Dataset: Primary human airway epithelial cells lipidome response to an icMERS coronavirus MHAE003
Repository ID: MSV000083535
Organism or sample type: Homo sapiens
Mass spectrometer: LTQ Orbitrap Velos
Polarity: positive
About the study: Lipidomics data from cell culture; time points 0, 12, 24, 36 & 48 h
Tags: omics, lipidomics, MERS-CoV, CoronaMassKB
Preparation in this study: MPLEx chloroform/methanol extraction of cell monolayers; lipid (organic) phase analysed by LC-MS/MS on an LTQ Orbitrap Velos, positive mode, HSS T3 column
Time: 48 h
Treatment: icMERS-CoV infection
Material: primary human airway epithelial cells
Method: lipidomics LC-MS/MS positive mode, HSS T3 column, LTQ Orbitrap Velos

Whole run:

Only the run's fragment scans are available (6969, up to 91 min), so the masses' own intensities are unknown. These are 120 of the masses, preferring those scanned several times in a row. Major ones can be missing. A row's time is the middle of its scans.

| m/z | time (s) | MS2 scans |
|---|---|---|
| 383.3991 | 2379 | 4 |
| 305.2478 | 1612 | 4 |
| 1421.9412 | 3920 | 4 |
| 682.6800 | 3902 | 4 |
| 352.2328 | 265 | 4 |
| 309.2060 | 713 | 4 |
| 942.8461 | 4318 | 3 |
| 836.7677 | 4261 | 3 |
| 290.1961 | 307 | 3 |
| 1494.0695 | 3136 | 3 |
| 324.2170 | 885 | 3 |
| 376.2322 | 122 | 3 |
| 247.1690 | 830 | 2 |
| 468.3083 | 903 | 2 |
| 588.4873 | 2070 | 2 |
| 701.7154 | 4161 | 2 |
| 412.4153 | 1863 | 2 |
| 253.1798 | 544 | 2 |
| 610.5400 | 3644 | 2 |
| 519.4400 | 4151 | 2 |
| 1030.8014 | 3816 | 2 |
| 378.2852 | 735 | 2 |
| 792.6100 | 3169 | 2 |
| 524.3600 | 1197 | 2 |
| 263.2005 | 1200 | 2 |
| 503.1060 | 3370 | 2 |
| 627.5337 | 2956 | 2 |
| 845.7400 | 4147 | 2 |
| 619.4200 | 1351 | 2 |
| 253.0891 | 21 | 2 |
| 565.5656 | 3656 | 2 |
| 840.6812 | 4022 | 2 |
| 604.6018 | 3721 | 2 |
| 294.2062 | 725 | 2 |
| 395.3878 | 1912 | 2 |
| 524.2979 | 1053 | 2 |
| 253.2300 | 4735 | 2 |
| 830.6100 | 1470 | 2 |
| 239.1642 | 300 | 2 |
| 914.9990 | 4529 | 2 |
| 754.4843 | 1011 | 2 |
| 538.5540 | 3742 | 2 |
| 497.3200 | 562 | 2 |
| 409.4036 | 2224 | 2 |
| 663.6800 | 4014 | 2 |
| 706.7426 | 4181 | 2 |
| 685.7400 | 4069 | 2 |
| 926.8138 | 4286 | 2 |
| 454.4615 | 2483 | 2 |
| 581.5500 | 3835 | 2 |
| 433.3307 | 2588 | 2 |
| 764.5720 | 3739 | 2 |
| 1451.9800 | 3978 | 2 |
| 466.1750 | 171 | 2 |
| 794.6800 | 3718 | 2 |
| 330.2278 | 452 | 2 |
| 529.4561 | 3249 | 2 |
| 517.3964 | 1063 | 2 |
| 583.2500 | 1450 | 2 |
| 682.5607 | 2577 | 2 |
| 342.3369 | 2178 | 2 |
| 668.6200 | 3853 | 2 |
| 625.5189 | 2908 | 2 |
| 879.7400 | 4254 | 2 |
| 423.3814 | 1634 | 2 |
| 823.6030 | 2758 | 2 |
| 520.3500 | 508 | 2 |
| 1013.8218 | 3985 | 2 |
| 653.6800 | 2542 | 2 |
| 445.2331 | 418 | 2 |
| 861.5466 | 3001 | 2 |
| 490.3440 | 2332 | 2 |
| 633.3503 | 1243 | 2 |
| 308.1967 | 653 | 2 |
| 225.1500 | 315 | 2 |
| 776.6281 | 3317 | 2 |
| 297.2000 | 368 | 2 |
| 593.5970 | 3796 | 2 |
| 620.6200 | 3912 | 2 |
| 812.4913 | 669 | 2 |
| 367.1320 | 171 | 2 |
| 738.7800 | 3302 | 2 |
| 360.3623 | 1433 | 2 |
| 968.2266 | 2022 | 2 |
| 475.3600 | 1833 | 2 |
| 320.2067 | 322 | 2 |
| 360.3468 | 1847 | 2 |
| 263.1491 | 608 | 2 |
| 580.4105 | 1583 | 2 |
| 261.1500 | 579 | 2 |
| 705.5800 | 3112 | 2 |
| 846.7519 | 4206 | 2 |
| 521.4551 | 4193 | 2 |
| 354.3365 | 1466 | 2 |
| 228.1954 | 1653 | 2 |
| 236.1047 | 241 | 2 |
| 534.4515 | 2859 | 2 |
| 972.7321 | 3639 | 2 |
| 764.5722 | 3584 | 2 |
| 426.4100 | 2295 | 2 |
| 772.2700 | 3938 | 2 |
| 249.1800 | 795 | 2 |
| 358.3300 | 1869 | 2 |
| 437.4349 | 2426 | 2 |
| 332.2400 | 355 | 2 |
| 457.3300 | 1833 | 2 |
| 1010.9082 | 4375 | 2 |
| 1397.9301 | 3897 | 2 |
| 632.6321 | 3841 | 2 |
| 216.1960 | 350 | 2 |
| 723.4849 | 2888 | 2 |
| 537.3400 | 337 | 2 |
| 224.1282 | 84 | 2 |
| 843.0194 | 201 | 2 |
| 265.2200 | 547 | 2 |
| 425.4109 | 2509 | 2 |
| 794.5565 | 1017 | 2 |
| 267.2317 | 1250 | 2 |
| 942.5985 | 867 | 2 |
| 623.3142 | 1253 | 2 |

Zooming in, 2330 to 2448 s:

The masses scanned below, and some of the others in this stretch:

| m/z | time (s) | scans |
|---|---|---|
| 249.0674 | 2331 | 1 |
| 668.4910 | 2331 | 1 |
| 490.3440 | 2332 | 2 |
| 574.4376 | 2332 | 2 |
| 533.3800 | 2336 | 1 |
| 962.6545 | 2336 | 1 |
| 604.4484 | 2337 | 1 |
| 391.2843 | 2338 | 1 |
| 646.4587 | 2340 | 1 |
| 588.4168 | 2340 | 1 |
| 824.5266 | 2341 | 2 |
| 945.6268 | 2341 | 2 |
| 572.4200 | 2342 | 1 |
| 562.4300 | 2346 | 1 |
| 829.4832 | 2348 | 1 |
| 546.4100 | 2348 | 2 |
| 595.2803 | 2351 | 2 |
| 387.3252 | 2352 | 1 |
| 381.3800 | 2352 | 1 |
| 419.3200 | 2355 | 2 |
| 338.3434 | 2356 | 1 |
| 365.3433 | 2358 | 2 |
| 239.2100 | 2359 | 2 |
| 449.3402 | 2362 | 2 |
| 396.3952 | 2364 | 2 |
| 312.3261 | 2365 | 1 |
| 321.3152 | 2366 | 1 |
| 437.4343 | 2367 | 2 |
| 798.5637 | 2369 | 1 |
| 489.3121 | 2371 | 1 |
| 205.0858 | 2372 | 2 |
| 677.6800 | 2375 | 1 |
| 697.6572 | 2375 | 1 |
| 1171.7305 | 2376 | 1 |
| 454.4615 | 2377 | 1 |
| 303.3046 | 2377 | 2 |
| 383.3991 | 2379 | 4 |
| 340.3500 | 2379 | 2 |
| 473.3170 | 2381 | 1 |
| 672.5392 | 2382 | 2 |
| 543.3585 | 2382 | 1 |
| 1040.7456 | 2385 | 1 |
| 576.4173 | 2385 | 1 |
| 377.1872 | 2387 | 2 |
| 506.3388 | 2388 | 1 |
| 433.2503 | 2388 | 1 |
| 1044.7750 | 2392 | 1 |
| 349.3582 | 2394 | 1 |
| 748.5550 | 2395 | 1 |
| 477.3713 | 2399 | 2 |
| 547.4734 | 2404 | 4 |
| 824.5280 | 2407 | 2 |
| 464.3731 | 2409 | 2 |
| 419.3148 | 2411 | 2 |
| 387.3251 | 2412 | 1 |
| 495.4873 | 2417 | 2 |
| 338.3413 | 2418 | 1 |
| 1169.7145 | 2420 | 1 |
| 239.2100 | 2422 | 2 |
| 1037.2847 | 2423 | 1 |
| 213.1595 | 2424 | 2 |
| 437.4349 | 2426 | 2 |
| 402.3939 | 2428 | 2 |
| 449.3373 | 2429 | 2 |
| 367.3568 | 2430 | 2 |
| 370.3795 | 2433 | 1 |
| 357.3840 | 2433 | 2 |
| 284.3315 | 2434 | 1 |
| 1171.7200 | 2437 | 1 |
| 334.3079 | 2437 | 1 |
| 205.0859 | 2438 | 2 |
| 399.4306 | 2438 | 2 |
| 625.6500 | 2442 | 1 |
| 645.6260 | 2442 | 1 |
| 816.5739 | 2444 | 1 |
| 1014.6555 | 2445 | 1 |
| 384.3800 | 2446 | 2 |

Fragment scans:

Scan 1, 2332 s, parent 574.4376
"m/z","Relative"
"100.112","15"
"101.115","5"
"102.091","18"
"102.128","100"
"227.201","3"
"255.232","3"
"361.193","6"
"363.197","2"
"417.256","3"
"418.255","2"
By mass alone: 102.128 C6H16N+, 102.091 C5H12NO+, 100.112 C6H14N+. Ranked ion formulas (unconfirmed): C35H61NO3P+ 0.19.

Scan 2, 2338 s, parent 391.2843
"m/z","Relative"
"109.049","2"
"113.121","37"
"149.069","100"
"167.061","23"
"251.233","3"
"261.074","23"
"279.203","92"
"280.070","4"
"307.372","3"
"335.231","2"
Ion formula probably C24H39O4+. This scan alone may not settle the call. Much of the strong signal is not assigned to this ion.

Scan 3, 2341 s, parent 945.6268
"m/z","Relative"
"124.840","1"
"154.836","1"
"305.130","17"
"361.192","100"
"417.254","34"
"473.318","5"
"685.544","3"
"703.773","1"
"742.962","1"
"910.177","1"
Ion formula probably C58H91O6P2+. Estimated probability 0.65.
Candidates for C29H45O3P [2M+H]+, with the chance of each:
- bis(2,4-ditert-butylphenyl) methyl phosphite, COP(Oc1ccc(C(C)(C)C)cc1C(C)(C)C)Oc1ccc(C(C)(C)C)cc1C(C)(C)C: 0.29
- CC(C)(C)c1ccc(OP(C)(=O)Oc2ccc(C(C)(C)C)cc2C(C)(C)C)c(C(C)(C)C)c1: 0.11
- other: 0.60
Fragment ions:
- 305.130 = C17H22O3P+

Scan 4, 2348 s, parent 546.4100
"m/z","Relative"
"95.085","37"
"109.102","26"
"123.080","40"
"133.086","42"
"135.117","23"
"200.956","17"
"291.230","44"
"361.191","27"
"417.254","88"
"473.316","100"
By mass alone: 135.117 C10H15+, 109.102 C8H13+, 95.085 C7H11+.

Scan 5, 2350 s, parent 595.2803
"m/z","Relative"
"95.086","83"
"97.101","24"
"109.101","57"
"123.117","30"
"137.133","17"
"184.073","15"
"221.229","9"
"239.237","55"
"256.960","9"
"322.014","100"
By mass alone: 137.133 C10H17+, 123.117 C9H15+, 109.101 C8H13+, 97.101 C7H13+, 95.086 C7H11+. Ranked ion formulas (unconfirmed): C36H39N2O6+ 0.10.

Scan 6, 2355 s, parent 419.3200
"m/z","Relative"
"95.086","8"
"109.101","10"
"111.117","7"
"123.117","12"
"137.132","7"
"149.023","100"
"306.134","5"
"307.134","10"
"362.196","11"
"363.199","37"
By mass alone: 137.132 C10H17+, 123.117 C9H15+, 111.117 C8H15+, 109.101 C8H13+, 95.086 C7H11+.

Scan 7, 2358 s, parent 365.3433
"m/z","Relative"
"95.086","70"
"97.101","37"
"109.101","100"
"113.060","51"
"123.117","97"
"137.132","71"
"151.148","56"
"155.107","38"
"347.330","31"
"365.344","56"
By mass alone: 151.148 C11H19+, 137.132 C10H17+, 123.117 C9H15+, 113.060 C6H9O2+, 109.101 C8H13+, 97.101 C7H13+, 95.086 C7H11+.

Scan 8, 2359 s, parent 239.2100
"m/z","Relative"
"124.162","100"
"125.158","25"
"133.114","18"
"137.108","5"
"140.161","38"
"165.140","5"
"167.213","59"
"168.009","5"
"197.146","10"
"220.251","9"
Composition C14H27N2O+; not identified further. This scan alone may not settle the call. Much of the strong signal is not assigned to this ion.

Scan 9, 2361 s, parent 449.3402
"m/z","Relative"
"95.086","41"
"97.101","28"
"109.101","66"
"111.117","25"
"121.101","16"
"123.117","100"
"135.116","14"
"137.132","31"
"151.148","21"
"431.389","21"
Ranked ion formulas (unconfirmed): C31H45O2+ 0.73. Under C31H45O2+: peaks explained: 151.148 C11H19+, 137.132 C10H17+, 135.116 C10H15+, 123.117 C9H15+, 121.101 C9H13+, 111.117 C8H15+, 109.101 C8H13+, 97.101 C7H13+, 95.086 C7H11+.

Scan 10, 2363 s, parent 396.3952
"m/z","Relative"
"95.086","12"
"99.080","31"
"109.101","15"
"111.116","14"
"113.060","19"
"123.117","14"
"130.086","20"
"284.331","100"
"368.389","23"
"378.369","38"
By mass alone: 123.117 C9H15+, 113.060 C6H9O2+, 111.116 C8H15+, 109.101 C8H13+, 95.086 C7H11+.

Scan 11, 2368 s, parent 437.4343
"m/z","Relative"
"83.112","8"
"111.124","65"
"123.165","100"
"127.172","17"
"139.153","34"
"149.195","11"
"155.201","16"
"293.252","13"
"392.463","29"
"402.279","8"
Composition C29H57O2+; not identified further. This scan alone may not settle the call. Much of the strong signal is not assigned to this ion.

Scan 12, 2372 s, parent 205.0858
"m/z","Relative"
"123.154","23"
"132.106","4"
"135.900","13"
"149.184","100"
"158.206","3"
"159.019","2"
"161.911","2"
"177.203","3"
Composition C12H13O3+; not identified further. This scan alone may not settle the call. Much of the strong signal is not assigned to this ion.

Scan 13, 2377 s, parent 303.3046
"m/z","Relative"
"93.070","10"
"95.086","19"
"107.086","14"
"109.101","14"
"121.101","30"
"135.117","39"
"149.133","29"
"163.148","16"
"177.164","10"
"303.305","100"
Composition C22H39+; not identified further. Estimated probability 1.00.
Candidates for C22H38 [M+H]+, with the chance of each:
- CCC=CCC=CCC=CCC=CCCCCCCCCC (in silico): 0.11
- other: 0.89
Fragment ions:
- 303.305 = C22H39+ (precursor)
- 177.164 = C13H21+ loss of C9H18
- 163.148 = C12H19+ loss of C10H20
- 149.133 = C11H17+ loss of C11H22
- 135.117 = C10H15+ loss of C12H24
- 121.101 = C9H13+ loss of C13H26
- 109.101 = C8H13+ loss of C14H26
- 107.086 = C8H11+ loss of C14H28
- 95.086 = C7H11+
- 93.070 = C7H9+

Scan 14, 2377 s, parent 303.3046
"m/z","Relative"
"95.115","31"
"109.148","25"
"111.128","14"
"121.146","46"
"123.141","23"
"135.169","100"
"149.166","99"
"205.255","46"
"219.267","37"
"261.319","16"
Composition C22H39+; not identified further. This scan alone may not settle the call. Much of the strong signal is not assigned to this ion.

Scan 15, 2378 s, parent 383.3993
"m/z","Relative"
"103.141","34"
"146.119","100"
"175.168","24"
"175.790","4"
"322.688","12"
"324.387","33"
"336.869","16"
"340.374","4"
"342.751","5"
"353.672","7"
Composition C24H51N2O+; not identified further. This scan alone may not settle the call. Much of the strong signal is not assigned to this ion.

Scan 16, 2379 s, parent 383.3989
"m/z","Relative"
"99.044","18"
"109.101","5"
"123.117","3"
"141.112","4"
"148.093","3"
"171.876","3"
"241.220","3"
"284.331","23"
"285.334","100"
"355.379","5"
Composition C24H51N2O+; not identified further. This scan alone may not settle the call.

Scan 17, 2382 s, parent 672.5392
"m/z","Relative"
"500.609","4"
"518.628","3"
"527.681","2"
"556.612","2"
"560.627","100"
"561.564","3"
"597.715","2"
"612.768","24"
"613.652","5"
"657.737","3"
Reads as inorganic or metal-containing ion. Estimated probability 0.80.

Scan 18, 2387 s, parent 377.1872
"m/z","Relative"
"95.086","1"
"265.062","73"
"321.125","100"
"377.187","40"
Ion formula probably C21H30O4P+. Estimated probability 0.65.
Candidates for C21H29O4P [M+H]+, with the chance of each:
- bis(4-tert-butylphenyl) methyl phosphate, COP(=O)(Oc1ccc(C(C)(C)C)cc1)Oc1ccc(C(C)(C)C)cc1: 0.13
- bis(2-tert-butylphenyl) methyl phosphate, COP(=O)(Oc1ccccc1C(C)(C)C)Oc1ccccc1C(C)(C)C: 0.04
- other: 0.83
Fragment ions:
- 377.187 = C21H30O4P+ (precursor)
- 321.125 = C17H22O4P+ loss of C4H8
- 265.062 = C13H14O4P+ loss of C8H16

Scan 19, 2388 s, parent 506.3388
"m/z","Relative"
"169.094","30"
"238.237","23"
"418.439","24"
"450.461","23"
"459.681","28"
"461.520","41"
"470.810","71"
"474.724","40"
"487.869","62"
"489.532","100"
Ion formula probably C29H49NO4P+. Another ion of the same compound would help confirm this. Much of the strong signal is not assigned to this ion.

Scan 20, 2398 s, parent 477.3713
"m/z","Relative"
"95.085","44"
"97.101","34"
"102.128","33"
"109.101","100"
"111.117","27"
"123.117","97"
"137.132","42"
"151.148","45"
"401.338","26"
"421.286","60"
By mass alone: 151.148 C11H19+, 137.132 C10H17+, 123.117 C9H15+, 111.117 C8H15+, 109.101 C8H13+, 102.128 C6H16N+, 97.101 C7H13+, 95.085 C7H11+.

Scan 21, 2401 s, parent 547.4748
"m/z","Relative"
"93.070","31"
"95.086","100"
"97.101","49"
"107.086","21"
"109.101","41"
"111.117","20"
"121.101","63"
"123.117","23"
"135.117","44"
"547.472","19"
Likely formula C35H64O5 ([M+H-H2O]+, ion C35H63O4+). Estimated probability 0.89.
Fragment ions:
- 547.472 = C35H63O4+ (precursor)
- 135.117 = C10H15+
- 123.117 = C9H15+
- 121.101 = C9H13+
- 111.117 = C8H15+
- 109.101 = C8H13+
- 107.086 = C8H11+
- 97.101 = C7H13+
- 95.086 = C7H11+
- 93.070 = C7H9+

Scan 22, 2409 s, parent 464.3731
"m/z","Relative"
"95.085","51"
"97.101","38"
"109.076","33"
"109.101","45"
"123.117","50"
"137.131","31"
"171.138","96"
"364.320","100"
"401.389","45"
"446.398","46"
Ion formula probably C28H50NO4+. Estimated probability 0.83.
Fragment ions:
- 364.320 = C23H42NO2+ loss of C5H8O2
- 171.138 = C10H19O2+
- 137.131 = C10H17+
- 123.117 = C9H15+
- 109.101 = C8H13+
- 97.101 = C7H13+
- 95.085 = C7H11+

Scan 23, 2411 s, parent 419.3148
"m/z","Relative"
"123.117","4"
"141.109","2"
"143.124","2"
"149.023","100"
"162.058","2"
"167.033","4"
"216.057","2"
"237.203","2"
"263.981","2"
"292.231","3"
Likely formula C26H42O4 ([M+H]+, ion C26H43O4+). Estimated probability 0.95.
Candidates for C26H42O4 [M+H]+, with the chance of each:
- Diisononyl phthalate, CC(C)CCCCCCOC(=O)c1ccccc1C(=O)OCCCCCCC(C)C: 0.18
- 2-(16-methylheptadecoxycarbonyl)benzoic acid, CC(C)CCCCCCCCCCCCCCCOC(=O)c1ccccc1C(=O)O: 0.05
- Octyl decyl phthalate, CCCCCCCCCCOC(=O)c1ccccc1C(=O)OCCCCCCCC: 0.05
- 2-octadecoxycarbonylbenzoic acid, CCCCCCCCCCCCCCCCCCOC(=O)c1ccccc1C(=O)O: 0.04
- other: 0.68
Fragment ions:
- 167.033 = C8H7O4+
- 149.023 = C8H5O3+

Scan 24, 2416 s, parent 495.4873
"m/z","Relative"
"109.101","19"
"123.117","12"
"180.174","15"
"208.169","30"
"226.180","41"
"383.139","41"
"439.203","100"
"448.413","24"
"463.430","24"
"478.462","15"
Composition C31H63N2O2+; not identified further. This scan alone may not settle the call.

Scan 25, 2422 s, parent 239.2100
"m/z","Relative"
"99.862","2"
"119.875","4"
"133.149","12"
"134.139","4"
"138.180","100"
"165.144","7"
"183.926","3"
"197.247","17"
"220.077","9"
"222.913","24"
Composition C14H27N2O+; not identified further. This scan alone may not settle the call. Much of the strong signal is not assigned to this ion.

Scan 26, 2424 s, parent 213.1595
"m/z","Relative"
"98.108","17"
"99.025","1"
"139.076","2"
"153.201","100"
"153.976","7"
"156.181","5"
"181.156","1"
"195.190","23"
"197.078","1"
Composition C11H21N2O2+; not identified further. This scan alone may not settle the call. Much of the strong signal is not assigned to this ion.

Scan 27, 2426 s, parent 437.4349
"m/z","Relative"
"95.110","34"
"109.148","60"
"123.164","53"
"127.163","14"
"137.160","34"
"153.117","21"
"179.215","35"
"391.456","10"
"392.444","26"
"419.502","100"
Composition C29H57O2+; not identified further. This scan alone may not settle the call. Much of the strong signal is not assigned to this ion.

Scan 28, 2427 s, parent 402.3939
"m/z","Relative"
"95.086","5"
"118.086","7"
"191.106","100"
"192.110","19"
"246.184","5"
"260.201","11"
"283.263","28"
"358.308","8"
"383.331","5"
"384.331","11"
By mass alone: 118.086 C5H12NO2+. Ranked ion formulas (unconfirmed): C24H52NO3+ 0.16.

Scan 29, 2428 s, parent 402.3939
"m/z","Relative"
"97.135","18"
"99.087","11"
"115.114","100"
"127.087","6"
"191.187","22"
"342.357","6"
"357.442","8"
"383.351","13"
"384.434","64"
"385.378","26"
Ion formula probably C24H52NO3+. Much of the strong signal is not assigned to this ion.

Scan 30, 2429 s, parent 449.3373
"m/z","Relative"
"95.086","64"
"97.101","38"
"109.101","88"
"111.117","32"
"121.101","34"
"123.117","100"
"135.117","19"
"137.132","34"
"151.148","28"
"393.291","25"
Ranked ion formulas (unconfirmed): C26H45N2O4+ 0.67. If right, neutral C26H44N2O4, [M+H]+. Under C26H45N2O4+: fragments: 151.148 C11H19+, 137.132 C10H17+, 135.117 C10H15+, 123.117 C9H15+, 121.101 C9H13+, 111.117 C8H15+, 109.101 C8H13+, 97.101 C7H13+, 95.086 C7H11+.

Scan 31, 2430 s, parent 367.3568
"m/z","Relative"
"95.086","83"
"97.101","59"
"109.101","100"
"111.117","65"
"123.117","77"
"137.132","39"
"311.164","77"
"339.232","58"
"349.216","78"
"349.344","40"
Likely formula C24H46O2 ([M+H]+, ion C24H47O2+). Estimated probability 0.74.
Fragment ions:
- 137.132 = C10H17+
- 123.117 = C9H15+
- 111.117 = C8H15+
- 109.101 = C8H13+
- 97.101 = C7H13+
- 95.086 = C7H11+

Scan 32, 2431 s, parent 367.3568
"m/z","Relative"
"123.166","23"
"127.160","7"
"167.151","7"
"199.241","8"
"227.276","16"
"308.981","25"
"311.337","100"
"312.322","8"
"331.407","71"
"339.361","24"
Ion formula probably C24H47O2+. Much of the strong signal is not assigned to this ion.

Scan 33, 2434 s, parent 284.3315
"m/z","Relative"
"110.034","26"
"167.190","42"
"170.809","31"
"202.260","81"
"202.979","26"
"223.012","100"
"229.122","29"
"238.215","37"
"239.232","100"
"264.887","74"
Ion formula probably C19H42N+. This scan alone may not settle the call. Much of the strong signal is not assigned to this ion.

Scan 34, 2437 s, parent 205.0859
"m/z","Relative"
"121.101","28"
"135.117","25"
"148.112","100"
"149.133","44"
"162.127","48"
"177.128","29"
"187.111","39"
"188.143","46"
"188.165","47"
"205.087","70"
Ion formula probably C12H13O3+. The call may need more than this one scan.

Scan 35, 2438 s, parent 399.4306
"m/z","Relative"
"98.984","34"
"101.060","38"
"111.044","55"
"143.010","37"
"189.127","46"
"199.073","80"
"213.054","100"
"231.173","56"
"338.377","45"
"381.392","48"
By mass alone: 111.044 C6H7O2+.

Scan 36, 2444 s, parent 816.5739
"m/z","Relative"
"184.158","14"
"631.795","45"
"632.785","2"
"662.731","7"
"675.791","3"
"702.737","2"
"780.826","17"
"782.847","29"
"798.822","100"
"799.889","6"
Ion formula probably C44H83NO10P+. This scan alone may not settle the call. Much of the strong signal is not assigned to this ion.

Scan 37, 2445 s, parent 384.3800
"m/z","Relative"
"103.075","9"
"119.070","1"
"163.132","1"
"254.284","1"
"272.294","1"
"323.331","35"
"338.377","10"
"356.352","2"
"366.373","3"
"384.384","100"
Likely formula C24H49NO2 ([M+H]+, ion C24H50NO2+). Estimated probability 0.71.
Candidates for C24H49NO2 [M+H]+, with the chance of each:
- NAE 22:0, CCCCCCCCCCCCCCCCCCCCCC(=O)NCCO: 0.16
- other: 0.84
Fragment ions:
- 384.384 = C24H50NO2+ (precursor)
- 366.373 = C24H48NO+ loss of H2O
- 356.352 = C22H46NO2+ loss of C2H4
- 338.377 = C23H48N+ loss of CH2O2
- 323.331 = C22H43O+ loss of C2H7NO
- 103.075 = C5H11O2+

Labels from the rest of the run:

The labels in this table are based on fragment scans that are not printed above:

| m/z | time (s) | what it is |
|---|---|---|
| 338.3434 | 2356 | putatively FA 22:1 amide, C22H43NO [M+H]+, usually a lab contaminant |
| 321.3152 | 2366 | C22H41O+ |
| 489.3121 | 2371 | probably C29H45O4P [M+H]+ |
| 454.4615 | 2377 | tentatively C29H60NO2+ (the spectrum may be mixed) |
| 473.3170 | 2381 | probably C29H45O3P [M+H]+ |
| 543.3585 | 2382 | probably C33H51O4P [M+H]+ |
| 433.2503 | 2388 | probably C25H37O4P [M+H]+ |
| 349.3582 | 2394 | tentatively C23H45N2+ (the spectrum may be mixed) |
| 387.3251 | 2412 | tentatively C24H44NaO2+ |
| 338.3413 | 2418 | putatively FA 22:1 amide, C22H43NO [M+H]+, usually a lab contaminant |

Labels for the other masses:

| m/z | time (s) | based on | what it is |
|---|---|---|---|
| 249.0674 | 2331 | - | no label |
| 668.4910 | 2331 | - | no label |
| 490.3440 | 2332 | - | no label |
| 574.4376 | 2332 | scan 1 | no label |
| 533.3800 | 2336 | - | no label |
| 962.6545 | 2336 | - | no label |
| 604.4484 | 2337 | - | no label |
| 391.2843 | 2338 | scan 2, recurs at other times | tentatively C24H39O4+ (the spectrum may be mixed) (perhaps background, or a peak's tail) |
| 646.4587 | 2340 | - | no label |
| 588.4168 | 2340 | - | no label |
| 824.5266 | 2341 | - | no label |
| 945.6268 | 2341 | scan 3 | tentatively C58H91O6P2+ |
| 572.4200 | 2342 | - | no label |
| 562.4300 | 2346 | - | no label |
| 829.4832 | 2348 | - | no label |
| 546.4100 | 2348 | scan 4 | no label |
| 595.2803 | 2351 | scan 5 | no label |
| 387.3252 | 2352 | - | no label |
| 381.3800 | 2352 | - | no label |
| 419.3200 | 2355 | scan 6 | no label |
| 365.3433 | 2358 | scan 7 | no label |
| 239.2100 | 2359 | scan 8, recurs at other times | probably C14H27N2O+ (the spectrum may be mixed) (perhaps background, or a peak's tail) |
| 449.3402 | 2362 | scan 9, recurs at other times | no label (perhaps background, or a peak's tail) |
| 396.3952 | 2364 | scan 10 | no label |
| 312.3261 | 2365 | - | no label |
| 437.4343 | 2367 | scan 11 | probably C29H57O2+ (the spectrum may be mixed) |
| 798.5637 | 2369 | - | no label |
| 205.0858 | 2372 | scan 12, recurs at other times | probably C12H13O3+ (the spectrum may be mixed) (perhaps background, or a peak's tail) |
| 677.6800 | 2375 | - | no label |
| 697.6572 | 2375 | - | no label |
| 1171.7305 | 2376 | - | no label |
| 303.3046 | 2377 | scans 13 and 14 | C22H39+ |
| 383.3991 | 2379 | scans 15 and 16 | probably C24H51N2O+ (the spectrum may be mixed) |
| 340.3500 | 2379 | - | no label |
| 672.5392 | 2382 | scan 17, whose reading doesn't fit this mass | no label |
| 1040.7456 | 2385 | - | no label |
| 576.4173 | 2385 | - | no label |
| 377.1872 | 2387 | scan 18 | tentatively C21H30O4P+ |
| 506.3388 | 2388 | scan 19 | tentatively C29H49NO4P+ (the spectrum may be mixed) |
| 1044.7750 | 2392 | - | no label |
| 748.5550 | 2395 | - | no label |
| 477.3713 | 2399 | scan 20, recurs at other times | no label (perhaps background, or a peak's tail) |
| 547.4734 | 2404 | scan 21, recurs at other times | probably C35H64O5 [M+H-H2O]+ (perhaps background, or a peak's tail) |
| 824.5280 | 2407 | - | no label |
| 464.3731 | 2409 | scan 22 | tentatively C28H50NO4+ |
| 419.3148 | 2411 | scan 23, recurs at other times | probably C26H42O4 [M+H]+ (perhaps background, or a peak's tail) |
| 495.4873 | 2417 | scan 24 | probably C31H63N2O2+ |
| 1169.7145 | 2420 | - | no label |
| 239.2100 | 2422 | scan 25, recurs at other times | probably C14H27N2O+ (the spectrum may be mixed) (perhaps background, or a peak's tail) |
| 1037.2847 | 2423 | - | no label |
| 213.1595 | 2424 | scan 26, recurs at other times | probably C11H21N2O2+ (the spectrum may be mixed) (perhaps background, or a peak's tail) |
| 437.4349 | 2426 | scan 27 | probably C29H57O2+ (the spectrum may be mixed) |
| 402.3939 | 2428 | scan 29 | tentatively C24H52NO3+ (the spectrum may be mixed) |
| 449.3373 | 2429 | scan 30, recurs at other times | no label (perhaps background, or a peak's tail) |
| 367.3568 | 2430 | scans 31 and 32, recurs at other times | probably C24H46O2 [M+H]+ (perhaps background, or a peak's tail) |
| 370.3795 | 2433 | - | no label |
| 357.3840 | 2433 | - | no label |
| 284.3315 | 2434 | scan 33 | tentatively C19H42N+ (the spectrum may be mixed) |
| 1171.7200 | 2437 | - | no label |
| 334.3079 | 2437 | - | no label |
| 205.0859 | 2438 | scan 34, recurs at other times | tentatively C12H13O3+ (perhaps background, or a peak's tail) |
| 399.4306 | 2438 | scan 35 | no label |
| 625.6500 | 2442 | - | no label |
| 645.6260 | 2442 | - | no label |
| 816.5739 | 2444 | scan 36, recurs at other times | tentatively C44H83NO10P+ (the spectrum may be mixed) (perhaps background, or a peak's tail) |
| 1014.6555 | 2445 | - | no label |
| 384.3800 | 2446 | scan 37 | probably C24H49NO2 [M+H]+ |